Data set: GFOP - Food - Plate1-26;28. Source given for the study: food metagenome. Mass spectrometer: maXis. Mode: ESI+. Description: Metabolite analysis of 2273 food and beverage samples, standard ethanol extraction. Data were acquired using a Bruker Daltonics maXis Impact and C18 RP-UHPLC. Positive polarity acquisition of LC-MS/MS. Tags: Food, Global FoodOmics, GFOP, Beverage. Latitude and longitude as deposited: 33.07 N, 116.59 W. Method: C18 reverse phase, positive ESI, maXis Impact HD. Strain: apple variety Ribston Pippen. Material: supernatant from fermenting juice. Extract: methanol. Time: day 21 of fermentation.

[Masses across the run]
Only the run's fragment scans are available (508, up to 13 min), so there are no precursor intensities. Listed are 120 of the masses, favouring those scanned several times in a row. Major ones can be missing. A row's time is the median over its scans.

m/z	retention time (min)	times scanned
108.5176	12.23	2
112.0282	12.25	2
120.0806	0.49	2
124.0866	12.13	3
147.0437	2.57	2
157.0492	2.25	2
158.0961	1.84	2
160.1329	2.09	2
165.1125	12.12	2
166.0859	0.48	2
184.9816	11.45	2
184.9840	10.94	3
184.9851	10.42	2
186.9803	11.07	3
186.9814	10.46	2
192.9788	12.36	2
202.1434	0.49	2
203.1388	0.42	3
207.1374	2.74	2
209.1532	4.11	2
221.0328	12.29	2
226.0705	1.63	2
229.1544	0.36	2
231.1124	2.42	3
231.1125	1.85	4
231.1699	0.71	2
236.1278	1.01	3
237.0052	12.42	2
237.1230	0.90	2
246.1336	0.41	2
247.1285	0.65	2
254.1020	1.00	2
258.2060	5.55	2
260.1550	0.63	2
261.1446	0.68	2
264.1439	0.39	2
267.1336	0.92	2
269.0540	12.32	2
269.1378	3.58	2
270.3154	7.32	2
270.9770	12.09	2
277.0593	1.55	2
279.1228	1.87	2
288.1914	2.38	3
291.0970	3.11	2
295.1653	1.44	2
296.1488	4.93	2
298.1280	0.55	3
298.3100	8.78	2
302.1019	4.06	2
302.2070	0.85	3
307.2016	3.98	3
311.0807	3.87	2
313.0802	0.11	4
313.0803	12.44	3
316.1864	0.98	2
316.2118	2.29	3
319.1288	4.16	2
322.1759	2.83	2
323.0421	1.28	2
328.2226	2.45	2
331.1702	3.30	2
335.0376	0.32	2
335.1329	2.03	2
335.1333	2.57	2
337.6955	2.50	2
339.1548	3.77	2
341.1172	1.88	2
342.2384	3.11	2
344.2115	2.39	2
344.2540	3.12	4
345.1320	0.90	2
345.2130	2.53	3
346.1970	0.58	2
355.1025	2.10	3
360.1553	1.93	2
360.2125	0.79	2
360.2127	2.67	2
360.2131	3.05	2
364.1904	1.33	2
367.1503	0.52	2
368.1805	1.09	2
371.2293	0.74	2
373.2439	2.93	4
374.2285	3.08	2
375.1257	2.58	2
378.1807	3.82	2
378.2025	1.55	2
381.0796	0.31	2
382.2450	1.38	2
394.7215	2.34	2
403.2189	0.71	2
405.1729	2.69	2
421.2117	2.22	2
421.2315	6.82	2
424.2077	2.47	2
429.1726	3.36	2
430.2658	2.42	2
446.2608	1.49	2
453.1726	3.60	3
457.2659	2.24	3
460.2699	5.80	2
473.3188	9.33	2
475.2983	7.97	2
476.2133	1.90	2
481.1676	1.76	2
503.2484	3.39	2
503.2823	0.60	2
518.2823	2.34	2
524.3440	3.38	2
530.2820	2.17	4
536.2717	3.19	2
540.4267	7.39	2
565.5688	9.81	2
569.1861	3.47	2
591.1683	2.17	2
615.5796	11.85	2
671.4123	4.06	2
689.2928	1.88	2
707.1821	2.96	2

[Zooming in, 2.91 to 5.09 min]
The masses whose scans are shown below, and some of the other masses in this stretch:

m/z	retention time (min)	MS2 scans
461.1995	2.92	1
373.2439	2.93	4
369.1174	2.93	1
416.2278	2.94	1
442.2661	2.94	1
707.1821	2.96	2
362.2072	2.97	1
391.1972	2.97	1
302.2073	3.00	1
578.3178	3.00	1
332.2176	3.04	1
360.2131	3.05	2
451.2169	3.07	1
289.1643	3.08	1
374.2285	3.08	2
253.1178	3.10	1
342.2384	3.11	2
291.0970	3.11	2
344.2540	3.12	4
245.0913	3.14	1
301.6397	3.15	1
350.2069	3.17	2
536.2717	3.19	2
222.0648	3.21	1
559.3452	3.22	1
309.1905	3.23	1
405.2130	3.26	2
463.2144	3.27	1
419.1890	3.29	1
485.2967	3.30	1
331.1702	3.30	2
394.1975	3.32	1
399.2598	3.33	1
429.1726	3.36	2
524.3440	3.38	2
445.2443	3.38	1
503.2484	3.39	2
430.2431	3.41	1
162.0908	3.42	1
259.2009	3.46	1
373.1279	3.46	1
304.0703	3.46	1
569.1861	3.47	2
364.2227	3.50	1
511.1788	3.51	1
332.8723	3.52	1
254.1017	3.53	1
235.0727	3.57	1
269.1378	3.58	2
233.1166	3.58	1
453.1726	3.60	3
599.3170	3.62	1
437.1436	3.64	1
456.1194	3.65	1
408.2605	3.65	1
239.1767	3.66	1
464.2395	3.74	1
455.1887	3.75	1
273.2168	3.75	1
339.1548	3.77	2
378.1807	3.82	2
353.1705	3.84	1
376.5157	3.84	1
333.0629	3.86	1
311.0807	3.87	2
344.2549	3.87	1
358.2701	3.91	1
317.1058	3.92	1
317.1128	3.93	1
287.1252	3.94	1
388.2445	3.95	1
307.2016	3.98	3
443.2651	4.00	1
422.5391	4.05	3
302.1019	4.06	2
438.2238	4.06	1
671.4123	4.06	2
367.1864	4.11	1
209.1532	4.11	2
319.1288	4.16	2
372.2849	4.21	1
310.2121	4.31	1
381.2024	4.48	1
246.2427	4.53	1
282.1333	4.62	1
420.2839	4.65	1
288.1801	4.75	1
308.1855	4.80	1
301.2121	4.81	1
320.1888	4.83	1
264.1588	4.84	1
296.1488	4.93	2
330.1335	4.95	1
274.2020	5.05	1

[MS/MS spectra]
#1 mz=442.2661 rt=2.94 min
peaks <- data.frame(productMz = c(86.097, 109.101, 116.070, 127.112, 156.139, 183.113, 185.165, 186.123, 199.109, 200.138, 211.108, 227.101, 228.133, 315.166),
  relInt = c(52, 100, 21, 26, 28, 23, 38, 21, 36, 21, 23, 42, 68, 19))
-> Likely formula C20H35N5O6 ([M+H]+, ion C20H36N5O6+). A better scan would help confirm this. (p = 0.88).
Fragment ions: m/z 86.097 C5H12N+ | m/z 109.101 C8H13+ | m/z 116.070 C5H10NO2+ | m/z 127.112 C8H15O+ | m/z 156.139 C9H18NO+ | m/z 183.113 C9H15N2O2+ | m/z 185.165 C10H21N2O+ | m/z 186.123 C8H16N3O2+ | m/z 200.138 C9H18N3O2+ | m/z 211.108 C10H15N2O3+ | m/z 227.101 C8H13N5O3+• | m/z 228.133 C10H18N3O3+ | m/z 315.166 C13H23N4O5+

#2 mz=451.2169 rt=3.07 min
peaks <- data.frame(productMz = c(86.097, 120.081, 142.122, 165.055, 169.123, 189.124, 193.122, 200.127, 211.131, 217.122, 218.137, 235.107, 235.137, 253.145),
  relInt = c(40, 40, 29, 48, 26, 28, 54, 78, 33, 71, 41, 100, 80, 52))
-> Small ions: 120.081 C8H10N+, 86.097 C5H12N+.

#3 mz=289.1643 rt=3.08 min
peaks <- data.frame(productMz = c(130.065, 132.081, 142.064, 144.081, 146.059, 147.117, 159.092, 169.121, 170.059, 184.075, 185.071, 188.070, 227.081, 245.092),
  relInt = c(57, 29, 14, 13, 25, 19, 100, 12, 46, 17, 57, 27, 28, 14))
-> Ion formula probably C14H25O6+. This ion alone may not settle the call. Some main peaks are unassigned, so the spectrum may be mixed.

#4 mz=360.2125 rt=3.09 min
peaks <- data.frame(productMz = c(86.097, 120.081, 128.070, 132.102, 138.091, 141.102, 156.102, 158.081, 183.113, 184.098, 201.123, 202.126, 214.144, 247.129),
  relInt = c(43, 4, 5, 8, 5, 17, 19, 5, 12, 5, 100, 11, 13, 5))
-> Likely formula C16H29N3O6 ([M+H]+, ion C16H30N3O6+). (p = 0.96).
Fragment ions: m/z 86.097 C5H12N+ | m/z 120.081 C8H10N+ | m/z 128.070 C6H10NO2+ | m/z 132.102 C6H14NO2+ | m/z 138.091 C8H12NO+ | m/z 141.102 C7H13N2O+ | m/z 156.102 C8H14NO2+ | m/z 158.081 C7H12NO3+ | m/z 183.113 C9H15N2O2+ | m/z 201.123 C9H17N2O3+ | m/z 214.144 C11H20NO3+ | m/z 247.129 C10H19N2O5+
Structure candidates for C16H29N3O6 [M+H]+, most likely first: 0.11 Asp-Ile-Ile, CCC(C)C(NC(=O)C(NC(=O)C(N)CC(=O)O)C(C)CC)C(=O)O | 0.08 Asp-Leu-Ile, CCC(C)C(NC(=O)C(CC(C)C)NC(=O)C(N)CC(=O)O)C(=O)O | 0.07 Asp-Leu-Leu, CC(C)CC(NC(=O)C(CC(C)C)NC(=O)C(N)CC(=O)O)C(=O)O | 0.07 Asp-Ile-Leu, CCC(C)C(NC(=O)C(N)CC(=O)O)C(=O)NC(CC(C)C)C(=O)O | 0.67 not listed

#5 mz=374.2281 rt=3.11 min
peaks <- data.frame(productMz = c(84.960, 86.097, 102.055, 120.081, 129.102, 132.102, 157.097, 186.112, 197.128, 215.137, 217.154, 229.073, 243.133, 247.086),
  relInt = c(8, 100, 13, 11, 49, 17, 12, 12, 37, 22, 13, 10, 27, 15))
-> Likely formula C17H31N3O6 ([M+H]+, ion C17H32N3O6+). (p = 0.78).
Fragment ions: m/z 86.097 C5H12N+ | m/z 102.055 C4H8NO2+ | m/z 120.081 C8H10N+ | m/z 129.102 C6H13N2O+ | m/z 132.102 C6H14NO2+ | m/z 157.097 C7H13N2O2+ | m/z 186.112 C9H16NO3+ | m/z 197.128 C10H17N2O2+ | m/z 217.154 C10H21N2O3+ | m/z 243.133 C11H19N2O4+
Structure candidates for C17H31N3O6 [M+H]+, most likely first: 0.12 Leu-Glu-Ile, CCC(C)C(NC(=O)C(CCC(=O)O)NC(=O)C(N)CC(C)C)C(=O)O | 0.11 Ile-Glu-Ile, CCC(C)C(N)C(=O)NC(CCC(=O)O)C(=O)NC(C(=O)O)C(C)CC | 0.09 Leu-Glu-Leu, CC(C)CC(N)C(=O)NC(CCC(=O)O)C(=O)NC(CC(C)C)C(=O)O | 0.08 Ile-Glu-Leu, CCC(C)C(N)C(=O)NC(CCC(=O)O)C(=O)NC(CC(C)C)C(=O)O | 0.60 not listed

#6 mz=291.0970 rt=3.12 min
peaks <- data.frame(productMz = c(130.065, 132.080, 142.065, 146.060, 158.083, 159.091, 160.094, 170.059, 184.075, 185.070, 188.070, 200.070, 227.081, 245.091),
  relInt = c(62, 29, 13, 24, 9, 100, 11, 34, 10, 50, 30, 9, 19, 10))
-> [M+H]+ of C14H14N2O5; best candidate, uncertain: Malonyltryptophan, O=C(O)CC(=O)NC(Cc1c[nH]c2ccccc12)C(=O)O. (p = 0.67).
Fragment ions: m/z 130.065 C9H8N+ | m/z 132.080 C9H10N+ | m/z 142.065 C10H8N+ | m/z 146.060 C9H8NO+ | m/z 159.091 C10H11N2+ | m/z 170.059 C11H8NO+ | m/z 184.075 C12H10NO+ | m/z 185.070 C11H9N2O+ | m/z 188.070 C11H10NO2+ | m/z 200.070 C12H10NO2+ (C2H5NO3 lost) | m/z 227.081 C13H11N2O2+ (CH2O2 + H2O lost) | m/z 245.091 C13H13N2O3+ (CH2O2 lost)
Structure candidates for C14H14N2O5 [M+H]+, most likely first: 0.67 Malonyltryptophan, O=C(O)CC(=O)NC(Cc1c[nH]c2ccccc12)C(=O)O | 0.33 not listed

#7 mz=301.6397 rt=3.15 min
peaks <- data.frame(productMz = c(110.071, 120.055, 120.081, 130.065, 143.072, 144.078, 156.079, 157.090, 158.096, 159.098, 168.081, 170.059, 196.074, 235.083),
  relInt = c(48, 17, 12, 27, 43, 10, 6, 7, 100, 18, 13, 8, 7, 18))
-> No annotation.

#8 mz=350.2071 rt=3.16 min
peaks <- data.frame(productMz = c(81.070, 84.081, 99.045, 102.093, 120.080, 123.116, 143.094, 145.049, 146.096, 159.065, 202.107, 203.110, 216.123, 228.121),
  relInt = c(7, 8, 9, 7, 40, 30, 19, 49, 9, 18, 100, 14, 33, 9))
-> Likely formula C18H27N3O4 ([M+H]+, ion C18H28N3O4+). A better scan would help confirm this. (p = 0.78).
Fragment ions: m/z 81.070 C6H9+ | m/z 84.081 C5H10N+ | m/z 120.080 C8H10N+ | m/z 123.116 C9H15+ | m/z 145.049 C6H9O4+ | m/z 146.096 C10H12N+ | m/z 159.065 C7H11O4+ | m/z 202.107 C9H16NO4+ | m/z 216.123 C10H18NO4+

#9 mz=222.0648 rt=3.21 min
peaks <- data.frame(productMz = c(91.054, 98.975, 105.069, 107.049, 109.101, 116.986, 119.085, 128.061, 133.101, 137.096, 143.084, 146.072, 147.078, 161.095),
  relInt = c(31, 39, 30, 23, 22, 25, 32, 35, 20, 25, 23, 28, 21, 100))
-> Small ions: 91.054 C7H7+.

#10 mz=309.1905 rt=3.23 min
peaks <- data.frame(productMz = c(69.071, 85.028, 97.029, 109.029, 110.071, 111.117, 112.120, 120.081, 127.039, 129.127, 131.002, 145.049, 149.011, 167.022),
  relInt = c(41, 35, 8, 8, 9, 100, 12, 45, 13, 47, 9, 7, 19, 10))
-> Losses from the precursor: C6H12O6 to 129.127. Small ions: 111.117 C8H15+, 110.071 C5H8N3+, 109.029 C6H5O2+, 85.028 C4H5O2+.

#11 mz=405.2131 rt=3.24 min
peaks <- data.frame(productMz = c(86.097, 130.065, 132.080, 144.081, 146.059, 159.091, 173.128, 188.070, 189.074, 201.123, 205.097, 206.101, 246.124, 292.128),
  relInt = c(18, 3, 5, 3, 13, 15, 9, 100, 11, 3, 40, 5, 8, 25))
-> Tentatively CCC(C)C(N)C(=O)NC(CO)C(=O)NC(Cc1c[nH]c2ccccc12)C(=O)O or a related isomer (C20H28N4O5, [M+H]+). (p = 0.53).
Fragment ions: m/z 86.097 C5H12N+ | m/z 132.080 C9H10N+ | m/z 146.059 C9H8NO+ | m/z 159.091 C10H11N2+ | m/z 173.128 C8H17N2O2+ | m/z 188.070 C11H10NO2+ | m/z 205.097 C11H13N2O2+ | m/z 246.124 C13H16N3O2+ | m/z 292.128 C14H18N3O4+
Structure candidates for C20H28N4O5 [M+H]+, most likely first: 0.07 CCC(C)C(N)C(=O)NC(CO)C(=O)NC(Cc1c[nH]c2ccccc12)C(=O)O | 0.05 CC(C)CC(N)C(=O)NC(CO)C(=O)NC(Cc1c[nH]c2ccccc12)C(=O)O | 0.88 not listed

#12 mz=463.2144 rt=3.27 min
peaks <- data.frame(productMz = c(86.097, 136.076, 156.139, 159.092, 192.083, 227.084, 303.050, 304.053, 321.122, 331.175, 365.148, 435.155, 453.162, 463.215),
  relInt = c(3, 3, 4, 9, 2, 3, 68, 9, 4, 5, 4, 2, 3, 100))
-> The ion is C19H36NaO11+. A better scan would help confirm this.

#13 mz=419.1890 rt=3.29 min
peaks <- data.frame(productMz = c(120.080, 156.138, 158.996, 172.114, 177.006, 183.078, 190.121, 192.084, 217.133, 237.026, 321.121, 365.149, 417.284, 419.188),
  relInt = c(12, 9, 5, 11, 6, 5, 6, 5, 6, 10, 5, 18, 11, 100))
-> Small ions: 156.138 C9H18NO+, 120.080 C8H10N+.

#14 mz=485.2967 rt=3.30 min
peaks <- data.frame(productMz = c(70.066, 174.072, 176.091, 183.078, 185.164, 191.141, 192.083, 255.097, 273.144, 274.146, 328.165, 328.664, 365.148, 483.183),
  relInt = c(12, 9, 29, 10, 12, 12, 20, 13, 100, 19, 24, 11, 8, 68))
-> Unknown.

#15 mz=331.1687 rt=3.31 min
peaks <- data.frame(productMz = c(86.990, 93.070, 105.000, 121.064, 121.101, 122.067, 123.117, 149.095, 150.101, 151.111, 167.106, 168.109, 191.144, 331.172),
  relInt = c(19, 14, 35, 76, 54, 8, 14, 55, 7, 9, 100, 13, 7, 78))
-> Ranked ion formulas (unconfirmed): C23H23O2+ 0.79. If C23H23O2+: assigned ions: 167.106 C10H15O2+, 151.111 C10H15O+, 149.095 C10H13O+, 123.117 C9H15+, 121.101 C9H13+, 121.064 C8H9O+, 93.070 C7H9+.

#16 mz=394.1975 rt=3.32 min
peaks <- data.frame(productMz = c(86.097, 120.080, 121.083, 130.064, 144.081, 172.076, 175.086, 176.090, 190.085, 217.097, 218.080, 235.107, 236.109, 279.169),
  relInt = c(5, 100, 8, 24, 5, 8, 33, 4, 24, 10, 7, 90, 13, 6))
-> Likely formula C19H27N3O6 ([M+H]+, ion C19H28N3O6+). (p = 0.98).
Fragment ions: m/z 86.097 C5H12N+ | m/z 120.080 C8H10N+ | m/z 130.064 C9H8N+ | m/z 144.081 C10H10N+ | m/z 172.076 C11H10NO+ | m/z 175.086 C10H11N2O+ | m/z 190.085 C11H12NO2+ | m/z 217.097 C12H13N2O2+ | m/z 218.080 C12H12NO3+ | m/z 235.107 C12H15N2O3+ | m/z 279.169 C15H23N2O3+

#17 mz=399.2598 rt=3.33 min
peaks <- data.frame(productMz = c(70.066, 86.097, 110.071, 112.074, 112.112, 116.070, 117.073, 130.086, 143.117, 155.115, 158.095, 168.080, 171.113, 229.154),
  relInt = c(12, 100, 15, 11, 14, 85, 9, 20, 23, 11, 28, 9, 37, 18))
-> Ion formula probably C19H35N4O5+. (p = 0.77).
Fragment ions: m/z 86.097 C5H12N+ | m/z 110.071 C5H8N3+ | m/z 112.112 C7H14N+ | m/z 116.070 C5H10NO2+ | m/z 130.086 C6H12NO2+ | m/z 143.117 C7H15N2O+ | m/z 171.113 C8H15N2O2+ | m/z 229.154 C11H21N2O3+

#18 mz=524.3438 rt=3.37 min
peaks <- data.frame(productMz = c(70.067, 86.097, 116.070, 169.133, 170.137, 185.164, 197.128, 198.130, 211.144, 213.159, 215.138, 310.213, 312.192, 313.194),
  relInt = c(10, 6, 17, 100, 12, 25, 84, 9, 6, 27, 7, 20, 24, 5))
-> Tentatively CC(C)CC(NC(=O)C(N)C(C)C)C(=O)N1CCCC1C(=O)NC(C(=O)N1CCCC1C(=O)O)C(C)C or a related isomer (C26H45N5O6, [M+H]+). (p = 0.59).
Fragment ions: m/z 86.097 C5H12N+ | m/z 116.070 C5H10NO2+ | m/z 169.133 C9H17N2O+ | m/z 185.164 C10H21N2O+ | m/z 197.128 C10H17N2O2+ | m/z 211.144 C11H19N2O2+ | m/z 213.159 C11H21N2O2+ | m/z 215.138 C10H19N2O3+ | m/z 310.213 C16H28N3O3+ | m/z 312.192 C15H26N3O4+

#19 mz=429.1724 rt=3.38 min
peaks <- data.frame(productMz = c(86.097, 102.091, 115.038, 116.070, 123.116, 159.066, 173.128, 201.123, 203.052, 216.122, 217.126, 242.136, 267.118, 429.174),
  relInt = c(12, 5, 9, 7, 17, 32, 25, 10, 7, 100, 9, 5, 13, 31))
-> Small ions: 173.128 C8H17N2O2+, 123.116 C9H15+, 116.070 C5H10NO2+, 115.038 C5H7O3+, 86.097 C5H12N+. Ranked ion formulas (unconfirmed): C16H25N6O8+ 0.14.

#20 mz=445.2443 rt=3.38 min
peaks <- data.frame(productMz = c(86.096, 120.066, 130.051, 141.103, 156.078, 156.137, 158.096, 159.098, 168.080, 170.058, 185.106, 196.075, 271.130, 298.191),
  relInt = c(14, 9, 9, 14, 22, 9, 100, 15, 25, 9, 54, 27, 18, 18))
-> Likely formula C23H32N4O5 ([M+H]+, ion C23H33N4O5+). (p = 0.80).
Fragment ions: m/z 86.096 C5H12N+ | m/z 120.066 C4H10NO3+ | m/z 130.051 C5H8NO3+ | m/z 141.103 C7H13N2O+ | m/z 156.137 C9H18NO+ | m/z 158.096 C11H12N+ | m/z 168.080 C12H10N+ | m/z 196.075 C13H10NO+ | m/z 271.130 C12H19N2O5+ | m/z 298.191 C18H24N3O+
Structure candidates for C23H32N4O5 [M+H]+, most likely first: 0.11 CC(C)CC(NC(=O)C1Cc2c([nH]c3ccccc23)C(C)N1)C(=O)NC(C(=O)O)C(C)O (in silico) | 0.89 not listed

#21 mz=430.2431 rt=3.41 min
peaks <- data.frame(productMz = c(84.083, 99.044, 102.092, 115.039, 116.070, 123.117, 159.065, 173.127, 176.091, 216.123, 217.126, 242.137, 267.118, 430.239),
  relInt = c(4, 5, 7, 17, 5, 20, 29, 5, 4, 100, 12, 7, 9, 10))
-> [M+H]+ of C21H35NO8, probably COC(=O)CCC(=O)OCCN1C(C)(C)CC(OC(=O)CCC(=O)OC)CC1(C)C. (p = 0.76).
Fragment ions: m/z 99.044 C5H7O2+ | m/z 102.092 C5H12NO+ | m/z 115.039 C5H7O3+ (piece *C(=O)CCC(=O)OC) | m/z 116.070 C5H10NO2+ | m/z 123.117 C9H15+ | m/z 159.065 C7H11O4+ (piece *CCOC(=O)CCC(=O)OC) | m/z 176.091 C7H14NO4+ | m/z 216.123 C10H18NO4+ | m/z 242.137 C12H20NO4+ | m/z 430.239 C21H36NO8+ (precursor)
Structure candidates for C21H35NO8 [M+H]+, most likely first: 0.76 COC(=O)CCC(=O)OCCN1C(C)(C)CC(OC(=O)CCC(=O)OC)CC1(C)C | 0.24 not listed

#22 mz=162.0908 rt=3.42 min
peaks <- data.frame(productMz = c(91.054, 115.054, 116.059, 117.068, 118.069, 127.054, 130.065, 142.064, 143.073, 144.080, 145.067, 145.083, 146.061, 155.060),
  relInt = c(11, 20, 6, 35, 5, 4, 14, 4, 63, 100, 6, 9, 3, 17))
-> [M+H]+ of C10H11NO, probably Indole-3-ethanol, OCCc1c[nH]c2ccccc12. (p = 0.77).
Fragment ions: m/z 91.054 C7H7+ (C3H5NO lost) | m/z 115.054 C9H7+ (CH5NO lost) | m/z 127.054 C10H7+ (H2O + NH3 lost) | m/z 130.065 C9H8N+ indolylmethyl (quinolinium) | m/z 143.073 C10H9N+• | m/z 144.080 C10H10N+ (H2O lost)
Structure candidates for C10H11NO [M+H]+, most likely first: 0.77 Indole-3-ethanol, OCCc1c[nH]c2ccccc12 | 0.23 not listed

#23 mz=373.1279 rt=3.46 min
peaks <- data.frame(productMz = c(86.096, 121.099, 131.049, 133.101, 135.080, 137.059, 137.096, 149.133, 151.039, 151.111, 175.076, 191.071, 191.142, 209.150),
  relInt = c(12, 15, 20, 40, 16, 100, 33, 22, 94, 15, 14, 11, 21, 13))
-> Small ions: 149.133 C11H17+, 137.096 C9H13O+, 133.101 C10H13+, 86.096 C5H12N+.

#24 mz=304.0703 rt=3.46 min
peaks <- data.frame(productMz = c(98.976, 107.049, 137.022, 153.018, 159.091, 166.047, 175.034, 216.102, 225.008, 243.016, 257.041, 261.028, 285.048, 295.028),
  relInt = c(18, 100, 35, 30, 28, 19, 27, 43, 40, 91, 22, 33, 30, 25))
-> Small ions: 107.049 C7H7O+.

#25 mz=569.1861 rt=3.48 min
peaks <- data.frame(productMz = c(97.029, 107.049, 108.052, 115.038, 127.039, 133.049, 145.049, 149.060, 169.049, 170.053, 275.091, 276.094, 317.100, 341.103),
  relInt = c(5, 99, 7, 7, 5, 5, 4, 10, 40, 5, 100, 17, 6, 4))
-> Likely formula C26H32O14 ([M+H]+, ion C26H33O14+). (p = 1.00).
Fragment ions: m/z 97.029 C5H5O2+ | m/z 107.049 C7H7O+ | m/z 115.038 C5H7O3+ | m/z 127.039 C6H7O3+ | m/z 133.049 C5H9O4+ | m/z 149.060 C9H9O2+ | m/z 169.049 C8H9O4+ | m/z 275.091 C15H15O5+ | m/z 317.100 C17H17O6+

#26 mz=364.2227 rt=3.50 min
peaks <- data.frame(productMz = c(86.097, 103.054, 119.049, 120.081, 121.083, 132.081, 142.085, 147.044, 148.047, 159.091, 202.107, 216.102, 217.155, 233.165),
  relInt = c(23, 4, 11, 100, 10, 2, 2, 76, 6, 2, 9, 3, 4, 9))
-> Likely formula C19H29N3O4 ([M+H]+, ion C19H30N3O4+). (p = 0.71).
Fragment ions: m/z 86.097 C5H12N+ | m/z 119.049 C8H7O+ | m/z 120.081 C8H10N+ | m/z 147.044 C9H7O2+ | m/z 202.107 C9H16NO4+ | m/z 233.165 C14H21N2O+

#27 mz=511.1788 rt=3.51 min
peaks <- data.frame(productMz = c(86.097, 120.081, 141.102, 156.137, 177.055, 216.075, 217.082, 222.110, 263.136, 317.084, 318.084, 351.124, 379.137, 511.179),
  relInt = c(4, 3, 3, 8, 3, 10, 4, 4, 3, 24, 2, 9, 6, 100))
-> Losses from the precursor: C5H8O4 to 379.137. Small ions: 141.102 C7H13N2O+, 120.081 C8H10N+.

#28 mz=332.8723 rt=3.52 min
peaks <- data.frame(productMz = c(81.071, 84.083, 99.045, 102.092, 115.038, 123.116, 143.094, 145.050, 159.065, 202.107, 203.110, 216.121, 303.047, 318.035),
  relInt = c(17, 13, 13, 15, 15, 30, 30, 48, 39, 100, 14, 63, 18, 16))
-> Small ions: 123.116 C9H15+, 102.092 C5H12NO+.

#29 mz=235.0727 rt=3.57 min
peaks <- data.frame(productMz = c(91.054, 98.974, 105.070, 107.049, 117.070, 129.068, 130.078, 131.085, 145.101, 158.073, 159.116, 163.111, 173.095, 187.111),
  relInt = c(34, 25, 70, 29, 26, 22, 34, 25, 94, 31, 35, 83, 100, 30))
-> Small ions: 131.085 C10H11+, 117.070 C9H9+, 105.070 C8H9+, 91.054 C7H7+.

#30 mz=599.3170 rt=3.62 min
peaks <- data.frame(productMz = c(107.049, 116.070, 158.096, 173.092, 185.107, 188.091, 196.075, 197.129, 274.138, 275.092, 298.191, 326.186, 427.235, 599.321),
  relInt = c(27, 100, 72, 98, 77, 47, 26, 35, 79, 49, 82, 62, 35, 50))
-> Small ions: 173.092 C7H13N2O3+, 158.096 C11H12N+, 116.070 C5H10NO2+, 107.049 C7H7O+. Ranked ion formulas (unconfirmed): C30H43N6O7+ 0.09.

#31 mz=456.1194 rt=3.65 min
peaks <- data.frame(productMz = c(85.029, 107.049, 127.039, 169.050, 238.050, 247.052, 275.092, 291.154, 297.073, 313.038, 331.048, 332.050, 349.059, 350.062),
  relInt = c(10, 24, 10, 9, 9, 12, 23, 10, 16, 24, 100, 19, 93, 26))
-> Small ions: 127.039 C6H7O3+, 107.049 C7H7O+.

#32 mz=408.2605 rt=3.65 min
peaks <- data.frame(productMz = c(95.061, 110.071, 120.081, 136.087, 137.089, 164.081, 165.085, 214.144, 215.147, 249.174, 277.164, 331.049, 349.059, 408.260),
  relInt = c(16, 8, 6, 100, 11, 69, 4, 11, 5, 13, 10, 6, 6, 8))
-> Small ions: 136.087 C7H10N3+, 110.071 C5H8N3+, 95.061 C5H7N2+.

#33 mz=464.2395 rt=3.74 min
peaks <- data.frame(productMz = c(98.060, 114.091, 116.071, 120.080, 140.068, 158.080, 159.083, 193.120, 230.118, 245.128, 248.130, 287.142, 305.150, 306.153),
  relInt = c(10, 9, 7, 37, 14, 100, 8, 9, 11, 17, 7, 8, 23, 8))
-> Small ions: 120.080 C8H10N+, 116.071 C5H10NO2+, 114.091 C6H12NO+.

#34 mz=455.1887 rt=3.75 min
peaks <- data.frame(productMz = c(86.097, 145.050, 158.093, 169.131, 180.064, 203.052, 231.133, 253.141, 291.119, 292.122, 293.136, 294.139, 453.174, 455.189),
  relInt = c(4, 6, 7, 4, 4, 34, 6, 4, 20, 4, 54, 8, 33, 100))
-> Likely formula C20H32O10 ([M+Na]+, ion C20H32NaO10+). A better scan would help confirm this. (p = 0.89).
Fragment ions: m/z 145.050 C6H9O4+ | m/z 203.052 C6H12NaO6+ | m/z 253.141 C12H22NaO4+ | m/z 291.119 C14H20NaO5+ | m/z 293.136 C14H22NaO5+ | m/z 455.189 C20H32NaO10+ (precursor)

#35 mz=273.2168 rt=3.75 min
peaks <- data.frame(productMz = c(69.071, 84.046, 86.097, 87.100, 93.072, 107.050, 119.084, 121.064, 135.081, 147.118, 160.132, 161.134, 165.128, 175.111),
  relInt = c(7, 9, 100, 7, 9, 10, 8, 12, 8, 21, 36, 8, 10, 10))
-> Likely formula C14H28N2O3 ([M+H]+, ion C14H29N2O3+). (p = 0.92). Class: Carboxylic acids and derivatives. A better scan would help confirm this.
Fragment ions: m/z 86.097 C5H12N+ | m/z 107.050 C7H7O+ | m/z 135.081 C9H11O+ | m/z 147.118 C11H15+ | m/z 160.132 C8H18NO2+ | m/z 165.128 C11H17O+

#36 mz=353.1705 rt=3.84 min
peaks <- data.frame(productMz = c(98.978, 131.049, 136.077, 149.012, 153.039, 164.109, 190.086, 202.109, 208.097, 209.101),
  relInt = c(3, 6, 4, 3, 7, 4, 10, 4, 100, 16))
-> Ion formula probably C17H25N2O6+. (p = 0.68).
Fragment ions: m/z 131.049 C9H7O+ | m/z 153.039 C4H9O6+ | m/z 190.086 C11H12NO2+ | m/z 208.097 C11H14NO3+
Structure candidates for C17H24N2O6 [M+H]+, most likely first: 0.15 CC(C)C(NC(=O)C(Nc1cc(C(=O)O)ccc1O)C(C)C)C(=O)O (in silico) | 0.85 not listed

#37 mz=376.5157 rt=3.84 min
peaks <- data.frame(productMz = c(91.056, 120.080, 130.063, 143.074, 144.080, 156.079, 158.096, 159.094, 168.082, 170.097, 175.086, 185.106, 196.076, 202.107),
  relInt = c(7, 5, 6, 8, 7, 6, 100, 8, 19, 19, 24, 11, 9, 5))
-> Small ions: 170.097 C12H12N+, 158.096 C11H12N+, 144.080 C10H10N+, 120.080 C8H10N+.

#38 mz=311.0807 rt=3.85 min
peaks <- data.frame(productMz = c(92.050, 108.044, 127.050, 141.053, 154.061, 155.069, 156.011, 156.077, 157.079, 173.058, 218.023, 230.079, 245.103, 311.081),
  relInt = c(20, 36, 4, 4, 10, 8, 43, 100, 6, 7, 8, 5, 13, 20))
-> [M+H]+ of C12H14N4O4S, probably Sulfadimethoxine, COc1cc(NS(=O)(=O)c2ccc(N)cc2)nc(OC)n1. (p = 0.79). Class: Benzene and substituted derivatives.
Fragment ions: m/z 92.050 C6H6N+ (piece *c1ccc(N)cc1) | m/z 108.044 C6H6NO+ | m/z 127.050 C5H7N2O2+ | m/z 154.061 C6H8N3O2+ (piece *Nc1cc(OC)nc(OC)n1) | m/z 156.011 C6H6NO2S+ (piece *S(=O)(=O)c1ccc(N)cc1) | m/z 156.077 C6H10N3O2+ (piece *Nc1cc(OC)nc(OC)n1) | m/z 218.023 C6H8N3O4S+ (piece *S(=O)(=O)Nc1cc(OC)nc(OC)n1) | m/z 245.103 C12H13N4O2+ (H2O2S lost) | m/z 311.081 C12H15N4O4S+ (precursor)
Structure candidates for C12H14N4O4S [M+H]+, most likely first: 0.79 Sulfadimethoxine, COc1cc(NS(=O)(=O)c2ccc(N)cc2)nc(OC)n1 | 0.09 sulphamoprine, COc1cc(OC)nc(NS(=O)(=O)c2ccc(N)cc2)n1 | 0.05 Sulfadoxine, COc1ncnc(NS(=O)(=O)c2ccc(N)cc2)c1OC | 0.07 not listed

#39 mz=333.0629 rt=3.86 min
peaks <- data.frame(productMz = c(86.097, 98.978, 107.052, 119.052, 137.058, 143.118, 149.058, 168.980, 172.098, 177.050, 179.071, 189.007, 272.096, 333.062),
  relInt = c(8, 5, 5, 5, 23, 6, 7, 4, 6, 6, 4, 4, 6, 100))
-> Elutes with scan 38, and the two masses fit one molecule, C12H14N4O4S, as [M+H]+ there and [M+Na]+ here. [M+Na]+ of C12H14N4O4S, probably Sulfadimethoxine, COc1cc(NS(=O)(=O)c2ccc(N)cc2)nc(OC)n1. This ion alone may not settle the call. (p = 0.74).
Fragment ions: m/z 98.978 C3HNOS+• | m/z 107.052 C4H11OS+ | m/z 119.052 C5H11OS+ | m/z 137.058 C6H7N3O+• | m/z 149.058 C7H7N3O+• | m/z 172.098 C11H12N2+• | m/z 177.050 C6H8N3NaO2+• | m/z 189.007 C4H5N4O3S+ | m/z 333.062 C12H14N4NaO4S+ (precursor)

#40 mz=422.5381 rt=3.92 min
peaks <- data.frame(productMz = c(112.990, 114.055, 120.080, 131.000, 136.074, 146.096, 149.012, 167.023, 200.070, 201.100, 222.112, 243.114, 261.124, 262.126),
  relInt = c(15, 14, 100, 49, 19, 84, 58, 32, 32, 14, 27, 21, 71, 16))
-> Small ions: 146.096 C10H12N+, 120.080 C8H10N+, 114.055 C5H8NO2+.

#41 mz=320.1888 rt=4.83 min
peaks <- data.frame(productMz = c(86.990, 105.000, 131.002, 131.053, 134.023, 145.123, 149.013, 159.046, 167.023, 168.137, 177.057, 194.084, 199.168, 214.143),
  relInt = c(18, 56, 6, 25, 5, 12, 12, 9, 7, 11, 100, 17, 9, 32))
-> Ion formula probably C15H30NO4S+. (p = 0.59).
Fragment ions: m/z 86.990 C3H3OS+ | m/z 105.000 C3H5O2S+ | m/z 131.053 C6H11OS+ | m/z 145.123 C8H17O2+ | m/z 168.137 C10H18NO+ | m/z 177.057 C7H13O3S+ | m/z 194.084 C7H16NO3S+ | m/z 199.168 C12H23O2+ | m/z 214.143 C11H20NO3+

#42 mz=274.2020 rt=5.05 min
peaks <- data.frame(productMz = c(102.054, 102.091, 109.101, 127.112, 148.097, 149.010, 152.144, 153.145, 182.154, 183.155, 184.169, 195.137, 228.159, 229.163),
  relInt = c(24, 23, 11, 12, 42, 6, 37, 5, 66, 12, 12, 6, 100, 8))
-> Ion formula probably C14H28NO4+. (p = 0.63).
Fragment ions: m/z 102.054 C4H8NO2+ | m/z 102.091 C5H12NO+ | m/z 109.101 C8H13+ | m/z 127.112 C8H15O+ | m/z 148.097 C6H14NO3+ | m/z 152.144 C10H18N+ | m/z 182.154 C11H20NO+ (C3H8O3 lost) | m/z 184.169 C11H22NO+ (C3H6O3 lost) | m/z 195.137 C12H19O2+ | m/z 228.159 C12H22NO3+ (C2H6O lost)

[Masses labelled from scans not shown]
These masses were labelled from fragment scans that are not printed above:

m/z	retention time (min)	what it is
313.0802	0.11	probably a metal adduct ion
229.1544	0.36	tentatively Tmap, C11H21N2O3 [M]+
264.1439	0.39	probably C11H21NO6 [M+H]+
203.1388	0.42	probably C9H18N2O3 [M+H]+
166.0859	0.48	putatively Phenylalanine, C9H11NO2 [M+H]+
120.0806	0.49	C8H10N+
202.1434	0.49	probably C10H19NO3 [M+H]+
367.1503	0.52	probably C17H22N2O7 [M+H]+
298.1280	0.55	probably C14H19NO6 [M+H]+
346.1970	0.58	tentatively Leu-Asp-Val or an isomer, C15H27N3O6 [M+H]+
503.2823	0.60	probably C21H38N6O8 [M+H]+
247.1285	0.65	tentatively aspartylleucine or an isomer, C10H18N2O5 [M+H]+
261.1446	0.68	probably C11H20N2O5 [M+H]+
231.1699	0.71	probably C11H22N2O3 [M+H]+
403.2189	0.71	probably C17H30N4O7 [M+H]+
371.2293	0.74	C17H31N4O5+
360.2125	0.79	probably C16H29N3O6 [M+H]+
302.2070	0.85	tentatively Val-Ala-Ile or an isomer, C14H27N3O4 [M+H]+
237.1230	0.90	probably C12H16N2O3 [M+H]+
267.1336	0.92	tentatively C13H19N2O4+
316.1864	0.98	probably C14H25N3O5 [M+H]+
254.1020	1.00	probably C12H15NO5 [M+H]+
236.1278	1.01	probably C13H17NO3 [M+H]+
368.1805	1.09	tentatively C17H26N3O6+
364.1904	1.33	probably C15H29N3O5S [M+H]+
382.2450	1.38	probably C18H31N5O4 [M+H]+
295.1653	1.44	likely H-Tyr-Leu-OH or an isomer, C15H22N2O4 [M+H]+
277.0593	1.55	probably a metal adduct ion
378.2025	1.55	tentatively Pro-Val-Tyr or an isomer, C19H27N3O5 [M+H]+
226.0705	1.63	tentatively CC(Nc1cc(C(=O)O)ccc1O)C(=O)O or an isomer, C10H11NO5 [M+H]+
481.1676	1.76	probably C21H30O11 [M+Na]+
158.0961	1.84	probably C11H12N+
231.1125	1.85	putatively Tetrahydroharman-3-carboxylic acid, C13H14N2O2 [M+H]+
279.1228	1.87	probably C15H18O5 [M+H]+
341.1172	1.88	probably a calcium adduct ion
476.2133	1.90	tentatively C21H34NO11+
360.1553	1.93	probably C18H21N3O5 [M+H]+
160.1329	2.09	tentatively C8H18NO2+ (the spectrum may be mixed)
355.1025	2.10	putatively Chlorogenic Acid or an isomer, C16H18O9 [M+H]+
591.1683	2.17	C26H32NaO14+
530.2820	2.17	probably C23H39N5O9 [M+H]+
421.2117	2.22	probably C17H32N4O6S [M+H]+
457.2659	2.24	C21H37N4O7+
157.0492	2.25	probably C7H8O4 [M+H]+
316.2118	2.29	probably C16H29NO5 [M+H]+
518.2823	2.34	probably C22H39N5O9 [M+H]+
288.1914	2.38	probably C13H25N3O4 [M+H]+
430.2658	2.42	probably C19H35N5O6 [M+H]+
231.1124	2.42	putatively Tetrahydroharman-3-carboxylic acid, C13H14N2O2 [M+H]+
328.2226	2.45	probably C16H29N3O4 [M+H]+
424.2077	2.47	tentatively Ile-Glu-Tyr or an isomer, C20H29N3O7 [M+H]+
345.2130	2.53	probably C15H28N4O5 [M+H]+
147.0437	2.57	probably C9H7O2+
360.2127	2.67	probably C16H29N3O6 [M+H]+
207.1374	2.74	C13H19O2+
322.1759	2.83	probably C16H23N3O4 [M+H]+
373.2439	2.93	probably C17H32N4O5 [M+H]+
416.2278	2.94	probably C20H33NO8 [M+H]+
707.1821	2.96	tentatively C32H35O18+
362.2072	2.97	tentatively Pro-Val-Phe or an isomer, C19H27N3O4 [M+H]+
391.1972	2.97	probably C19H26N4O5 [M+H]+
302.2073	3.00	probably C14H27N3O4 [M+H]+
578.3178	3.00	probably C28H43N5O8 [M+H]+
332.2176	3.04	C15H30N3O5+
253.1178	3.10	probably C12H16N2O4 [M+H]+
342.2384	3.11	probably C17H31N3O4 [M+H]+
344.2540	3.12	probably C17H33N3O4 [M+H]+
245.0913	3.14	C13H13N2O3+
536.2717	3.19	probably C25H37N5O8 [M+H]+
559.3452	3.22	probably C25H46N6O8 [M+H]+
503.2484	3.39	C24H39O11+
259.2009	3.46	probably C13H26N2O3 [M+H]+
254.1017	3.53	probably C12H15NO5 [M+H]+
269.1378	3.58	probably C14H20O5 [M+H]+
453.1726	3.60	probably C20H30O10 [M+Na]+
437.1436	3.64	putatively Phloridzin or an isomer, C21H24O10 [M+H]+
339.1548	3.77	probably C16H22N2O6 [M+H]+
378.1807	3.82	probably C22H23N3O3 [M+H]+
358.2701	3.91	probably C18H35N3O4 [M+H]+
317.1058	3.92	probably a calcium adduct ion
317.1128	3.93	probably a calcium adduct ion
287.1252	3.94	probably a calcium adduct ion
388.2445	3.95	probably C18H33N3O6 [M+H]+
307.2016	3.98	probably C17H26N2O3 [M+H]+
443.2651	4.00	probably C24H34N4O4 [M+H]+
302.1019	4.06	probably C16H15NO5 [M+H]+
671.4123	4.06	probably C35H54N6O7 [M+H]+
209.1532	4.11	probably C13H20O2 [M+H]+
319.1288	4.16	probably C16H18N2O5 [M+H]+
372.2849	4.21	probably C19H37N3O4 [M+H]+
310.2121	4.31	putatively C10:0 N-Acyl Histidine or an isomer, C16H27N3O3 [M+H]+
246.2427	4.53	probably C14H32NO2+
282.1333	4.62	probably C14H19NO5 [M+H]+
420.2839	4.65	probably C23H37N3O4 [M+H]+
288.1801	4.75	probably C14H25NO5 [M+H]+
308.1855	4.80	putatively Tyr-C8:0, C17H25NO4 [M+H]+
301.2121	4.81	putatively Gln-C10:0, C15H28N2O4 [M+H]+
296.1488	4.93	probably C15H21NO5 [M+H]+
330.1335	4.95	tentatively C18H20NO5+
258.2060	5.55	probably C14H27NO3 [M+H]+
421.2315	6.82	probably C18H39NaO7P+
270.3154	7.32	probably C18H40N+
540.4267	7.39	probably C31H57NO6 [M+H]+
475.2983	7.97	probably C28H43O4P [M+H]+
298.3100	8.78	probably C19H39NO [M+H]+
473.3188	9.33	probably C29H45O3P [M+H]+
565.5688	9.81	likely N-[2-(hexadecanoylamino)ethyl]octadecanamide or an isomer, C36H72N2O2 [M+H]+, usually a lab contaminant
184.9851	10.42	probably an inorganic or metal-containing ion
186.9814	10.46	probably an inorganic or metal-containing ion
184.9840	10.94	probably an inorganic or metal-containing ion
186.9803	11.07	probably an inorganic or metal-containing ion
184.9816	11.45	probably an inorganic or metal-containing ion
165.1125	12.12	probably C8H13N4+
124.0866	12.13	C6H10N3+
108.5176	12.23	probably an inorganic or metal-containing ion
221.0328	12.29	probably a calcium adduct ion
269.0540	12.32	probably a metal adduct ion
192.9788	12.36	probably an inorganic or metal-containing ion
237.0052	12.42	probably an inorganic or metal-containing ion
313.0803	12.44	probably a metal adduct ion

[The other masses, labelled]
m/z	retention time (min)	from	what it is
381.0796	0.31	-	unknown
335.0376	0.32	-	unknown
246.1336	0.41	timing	probably [M+H-H2O]+ of the molecule that gives 264.1439 (C11H21NO6)
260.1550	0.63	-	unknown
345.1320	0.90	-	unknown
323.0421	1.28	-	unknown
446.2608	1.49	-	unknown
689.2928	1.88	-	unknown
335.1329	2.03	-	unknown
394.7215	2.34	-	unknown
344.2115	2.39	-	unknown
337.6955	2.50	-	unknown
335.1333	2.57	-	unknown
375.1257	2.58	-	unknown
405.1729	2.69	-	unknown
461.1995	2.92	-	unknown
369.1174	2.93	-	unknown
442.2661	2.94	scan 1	probably C20H35N5O6 [M+H]+
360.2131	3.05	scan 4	probably C16H29N3O6 [M+H]+
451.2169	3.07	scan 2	unknown
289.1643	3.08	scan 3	tentatively C14H25O6+ (the spectrum may be mixed)
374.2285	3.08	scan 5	probably C17H31N3O6 [M+H]+
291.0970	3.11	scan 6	tentatively Malonyltryptophan, C14H14N2O5 [M+H]+
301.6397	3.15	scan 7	unknown
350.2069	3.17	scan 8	probably C18H27N3O4 [M+H]+
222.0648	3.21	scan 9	unknown
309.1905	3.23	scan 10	unknown
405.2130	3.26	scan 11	tentatively CCC(C)C(N)C(=O)NC(CO)C(=O)NC(Cc1c[nH]c2ccccc12)C(=O)O or an isomer, C20H28N4O5 [M+H]+
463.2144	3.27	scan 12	probably C19H36NaO11+
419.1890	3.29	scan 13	unknown
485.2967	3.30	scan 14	unknown
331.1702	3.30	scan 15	unknown
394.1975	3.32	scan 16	probably C19H27N3O6 [M+H]+
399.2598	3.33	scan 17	tentatively C19H35N4O5+
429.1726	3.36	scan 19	unknown
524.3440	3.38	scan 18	tentatively CC(C)CC(NC(=O)C(N)C(C)C)C(=O)N1CCCC1C(=O)NC(C(=O)N1CCCC1C(=O)O)C(C)C or an isomer, C26H45N5O6 [M+H]+
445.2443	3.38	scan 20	probably C23H32N4O5 [M+H]+
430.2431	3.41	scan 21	likely COC(=O)CCC(=O)OCCN1C(C)(C)CC(OC(=O)CCC(=O)OC)CC1(C)C, C21H35NO8 [M+H]+, usually a lab contaminant
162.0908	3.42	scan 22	likely Indole-3-ethanol, C10H11NO [M+H]+
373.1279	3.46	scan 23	unknown
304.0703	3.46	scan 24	unknown
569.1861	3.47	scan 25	probably C26H32O14 [M+H]+
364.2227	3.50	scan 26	probably C19H29N3O4 [M+H]+
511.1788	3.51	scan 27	unknown
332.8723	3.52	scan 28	unknown
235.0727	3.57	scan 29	unknown
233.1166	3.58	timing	probably [M+H-2H2O]+ of the molecule that gives 269.1378 (C14H20O5)
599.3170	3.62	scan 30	unknown
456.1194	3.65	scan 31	unknown
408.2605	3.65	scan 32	unknown
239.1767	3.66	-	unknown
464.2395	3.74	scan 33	unknown
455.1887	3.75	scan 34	probably C20H32O10 [M+Na]+
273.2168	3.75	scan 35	probably C14H28N2O3 [M+H]+
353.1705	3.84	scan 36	tentatively C17H25N2O6+
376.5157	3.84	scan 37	unknown
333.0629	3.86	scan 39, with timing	probably [M+Na]+ of the molecule that gives 311.0807 (likely Sulfadimethoxine), often an added standard
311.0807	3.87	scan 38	likely Sulfadimethoxine, C12H14N4O4S [M+H]+, often an added standard
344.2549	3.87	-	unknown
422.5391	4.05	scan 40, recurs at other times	unknown (perhaps background, or a peak's tail)
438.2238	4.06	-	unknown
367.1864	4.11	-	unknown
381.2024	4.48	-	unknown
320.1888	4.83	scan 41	tentatively C15H30NO4S+
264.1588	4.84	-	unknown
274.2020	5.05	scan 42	tentatively C14H28NO4+
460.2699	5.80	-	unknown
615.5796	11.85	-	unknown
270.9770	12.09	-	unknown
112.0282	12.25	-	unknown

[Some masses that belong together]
- At 0.39 min, 2 masses probably come from one molecule, C11H21NO6: 264.1439 [M+H]+ and 246.1336 [M+H-H2O]+.
- At 3.58 min, 2 masses probably come from one molecule, C14H20O5: 269.1378 [M+H]+ and 233.1166 [M+H-2H2O]+.
- At 3.87 min, 2 masses probably come from one molecule, likely Sulfadimethoxine (C12H14N4O4S), often an added standard: 311.0807 [M+H]+ and 333.0629 [M+Na]+.